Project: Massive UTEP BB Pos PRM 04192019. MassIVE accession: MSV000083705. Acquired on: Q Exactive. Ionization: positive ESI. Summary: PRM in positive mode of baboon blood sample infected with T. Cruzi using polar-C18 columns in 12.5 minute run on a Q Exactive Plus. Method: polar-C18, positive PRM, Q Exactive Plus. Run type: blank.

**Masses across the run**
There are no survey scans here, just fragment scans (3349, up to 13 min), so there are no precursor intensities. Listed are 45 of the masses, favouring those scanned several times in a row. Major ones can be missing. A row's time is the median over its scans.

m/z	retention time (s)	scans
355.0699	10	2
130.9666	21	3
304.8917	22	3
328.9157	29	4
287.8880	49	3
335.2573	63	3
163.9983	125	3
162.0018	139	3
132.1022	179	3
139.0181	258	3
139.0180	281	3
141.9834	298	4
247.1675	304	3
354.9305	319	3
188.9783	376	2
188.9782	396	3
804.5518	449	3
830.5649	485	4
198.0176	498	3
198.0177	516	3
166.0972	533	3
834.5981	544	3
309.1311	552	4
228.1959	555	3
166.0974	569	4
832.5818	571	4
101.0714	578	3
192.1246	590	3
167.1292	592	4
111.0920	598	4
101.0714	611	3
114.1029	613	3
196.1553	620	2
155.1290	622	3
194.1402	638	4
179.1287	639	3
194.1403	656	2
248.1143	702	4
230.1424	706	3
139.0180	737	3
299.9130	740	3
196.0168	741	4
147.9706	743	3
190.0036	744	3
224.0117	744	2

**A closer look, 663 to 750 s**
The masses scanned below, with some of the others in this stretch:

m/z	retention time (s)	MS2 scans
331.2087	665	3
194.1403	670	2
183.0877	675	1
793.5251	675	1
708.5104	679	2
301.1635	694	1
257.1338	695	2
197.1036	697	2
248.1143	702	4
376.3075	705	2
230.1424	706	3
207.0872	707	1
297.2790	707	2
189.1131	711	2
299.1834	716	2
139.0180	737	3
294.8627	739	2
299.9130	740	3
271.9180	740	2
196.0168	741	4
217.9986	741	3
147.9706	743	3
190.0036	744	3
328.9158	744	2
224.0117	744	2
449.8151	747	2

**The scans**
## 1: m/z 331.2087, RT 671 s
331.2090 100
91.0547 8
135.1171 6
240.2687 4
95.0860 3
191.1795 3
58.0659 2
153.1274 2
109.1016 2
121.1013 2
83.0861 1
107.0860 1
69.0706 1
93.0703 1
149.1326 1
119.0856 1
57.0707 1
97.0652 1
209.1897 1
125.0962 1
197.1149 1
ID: Fragments with one fitting formula: 149.1326 C11H17+, 135.1171 C10H15+, 121.1013 C9H13+, 119.0856 C9H11+, 109.1016 C8H13+, 107.0860 C8H11+, 97.0652 C6H9O+, 95.0860 C7H11+, 93.0703 C7H9+, 91.0547 C7H7+, 83.0861 C6H11+, 69.0706 C5H9+, 58.0659 C3H8N+, 57.0707 C4H9+. Often a marker: 91.0547 (benzyl or tropylium); isomers are possible.

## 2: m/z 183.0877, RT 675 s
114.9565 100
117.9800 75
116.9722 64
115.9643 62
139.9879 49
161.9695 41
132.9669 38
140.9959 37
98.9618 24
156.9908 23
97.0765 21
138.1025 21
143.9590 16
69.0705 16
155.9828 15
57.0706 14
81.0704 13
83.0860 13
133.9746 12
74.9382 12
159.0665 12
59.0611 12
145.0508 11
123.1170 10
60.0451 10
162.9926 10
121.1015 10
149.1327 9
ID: Ion formula probably C7H11N4O2+. May be an in-source fragment. Some main peaks are unassigned, so the spectrum may be mixed.

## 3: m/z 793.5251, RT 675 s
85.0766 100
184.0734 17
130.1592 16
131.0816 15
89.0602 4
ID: Fragments with one fitting formula: 131.0816 C5H11N2O2+, 130.1592 C8H20N+, 85.0766 C4H9N2+.

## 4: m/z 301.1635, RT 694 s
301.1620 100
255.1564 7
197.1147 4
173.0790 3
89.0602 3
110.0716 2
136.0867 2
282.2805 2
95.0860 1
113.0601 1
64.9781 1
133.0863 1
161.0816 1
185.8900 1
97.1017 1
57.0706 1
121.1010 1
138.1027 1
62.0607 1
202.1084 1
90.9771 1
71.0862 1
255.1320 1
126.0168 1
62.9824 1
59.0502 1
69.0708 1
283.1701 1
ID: Mass differences fit C6H12O6 to 121.1010. Fragments with one fitting formula: 138.1027 C7H12N3+, 136.0867 C7H10N3+, 121.1010 C9H13+, 113.0601 C6H9O2+, 110.0716 C5H8N3+, 97.1017 C7H13+, 95.0860 C7H11+, 89.0602 C4H9O2+, 71.0862 C5H11+, 69.0708 C5H9+, 62.0607 C2H8NO+, 57.0706 C4H9+. Often a marker: 110.0716 (histidine immonium), 89.0602 (polyethylene glycol unit); isomers are possible. Candidate ion formulas, none certain: C11H21N6O4+ 0.18.

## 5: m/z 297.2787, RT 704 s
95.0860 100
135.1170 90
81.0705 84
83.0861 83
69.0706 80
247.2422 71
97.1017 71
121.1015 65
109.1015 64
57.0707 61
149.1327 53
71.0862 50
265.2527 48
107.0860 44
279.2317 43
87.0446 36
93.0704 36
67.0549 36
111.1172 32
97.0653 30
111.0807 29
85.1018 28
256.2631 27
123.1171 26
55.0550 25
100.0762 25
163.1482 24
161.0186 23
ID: A weak lead: FA 18:1 methyl ester, C19H36O2, [M+H]+. Estimated probability 0.64.
Peak formulas, by exact mass: 265.2527 C18H33O+ | 247.2422 C18H31+ | 163.1482 C12H19+ | 149.1327 C11H17+ | 135.1170 C10H15+ | 123.1171 C9H15+ | 121.1015 C9H13+ | 111.1172 C8H15+ | 111.0807 C7H11O+ | 109.1015 C8H13+ | 107.0860 C8H11+ | 97.1017 C7H13+ | 97.0653 C6H9O+ | 95.0860 C7H11+ | 93.0704 C7H9+ | 87.0446 C4H7O2+ | 85.1018 C6H13+ | 83.0861 C6H11+ | 81.0705 C6H9+ | 71.0862 C5H11+ | 69.0706 C5H9+ | 67.0549 C5H7+ | 57.0707 C4H9+ | 55.0550 C4H7+

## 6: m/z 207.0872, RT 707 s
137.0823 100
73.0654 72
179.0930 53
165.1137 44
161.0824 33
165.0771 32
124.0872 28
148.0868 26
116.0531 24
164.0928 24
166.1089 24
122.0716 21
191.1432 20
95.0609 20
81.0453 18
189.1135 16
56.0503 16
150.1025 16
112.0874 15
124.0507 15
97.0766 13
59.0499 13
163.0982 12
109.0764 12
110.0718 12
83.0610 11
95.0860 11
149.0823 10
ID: Ion formula probably C9H11N4O2+. Estimated probability 0.59.
Peak formulas, by exact mass: 179.0930 C8H11N4O+ | 165.0771 C7H9N4O+ | 163.0982 C8H11N4+ | 161.0824 C8H9N4+ | 149.0823 C7H9N4+ | 148.0868 C8H10N3+ | 137.0823 C6H9N4+ | 124.0872 C6H10N3+ | 124.0507 C5H6N3O+ | 122.0716 C6H8N3+ | 110.0718 C5H8N3+ | 109.0764 C6H9N2+ | 97.0766 C5H9N2+ | 95.0860 C7H11+ | 95.0609 C5H7N2+ | 83.0610 C4H7N2+ | 81.0453 C4H5N2+ | 59.0499 C3H7O+ | 56.0503 C3H6N+

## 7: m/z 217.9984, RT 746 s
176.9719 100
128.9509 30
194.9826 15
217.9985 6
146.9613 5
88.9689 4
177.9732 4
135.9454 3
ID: Likely inorganic or metal-containing ion. Estimated probability 0.80.

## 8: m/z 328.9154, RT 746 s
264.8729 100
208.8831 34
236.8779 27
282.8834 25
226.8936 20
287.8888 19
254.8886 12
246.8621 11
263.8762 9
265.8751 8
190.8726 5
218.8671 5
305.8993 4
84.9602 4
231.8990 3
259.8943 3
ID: Likely inorganic or metal-containing ion. Estimated probability 0.80.

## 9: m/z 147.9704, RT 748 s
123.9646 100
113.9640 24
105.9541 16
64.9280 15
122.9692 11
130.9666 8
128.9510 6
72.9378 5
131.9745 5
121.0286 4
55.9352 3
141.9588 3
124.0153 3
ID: Likely inorganic or metal-containing ion. Estimated probability 0.80.

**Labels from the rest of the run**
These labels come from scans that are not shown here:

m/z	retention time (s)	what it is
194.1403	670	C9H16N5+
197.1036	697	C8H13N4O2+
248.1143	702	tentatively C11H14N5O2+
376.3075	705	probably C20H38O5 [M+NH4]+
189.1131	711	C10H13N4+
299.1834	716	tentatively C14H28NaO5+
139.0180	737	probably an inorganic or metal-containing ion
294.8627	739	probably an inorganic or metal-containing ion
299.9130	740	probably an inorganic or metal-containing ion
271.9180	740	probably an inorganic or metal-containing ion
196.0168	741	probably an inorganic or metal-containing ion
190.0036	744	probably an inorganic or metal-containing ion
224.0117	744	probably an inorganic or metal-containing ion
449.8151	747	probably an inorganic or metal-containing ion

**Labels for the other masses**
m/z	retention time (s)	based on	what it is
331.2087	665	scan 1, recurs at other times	not assigned (perhaps background, or a peak's tail)
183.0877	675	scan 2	tentatively C7H11N4O2+ (the spectrum may be mixed)
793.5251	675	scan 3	not assigned
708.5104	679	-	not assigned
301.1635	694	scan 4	not assigned
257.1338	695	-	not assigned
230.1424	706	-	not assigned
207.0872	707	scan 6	tentatively C9H11N4O2+
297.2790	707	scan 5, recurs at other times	tentatively FA 18:1 methyl ester, C19H36O2 [M+H]+ (perhaps background, or a peak's tail)
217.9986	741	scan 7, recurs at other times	probably an inorganic or metal-containing ion (perhaps background, or a peak's tail)
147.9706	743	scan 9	probably an inorganic or metal-containing ion
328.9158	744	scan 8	probably an inorganic or metal-containing ion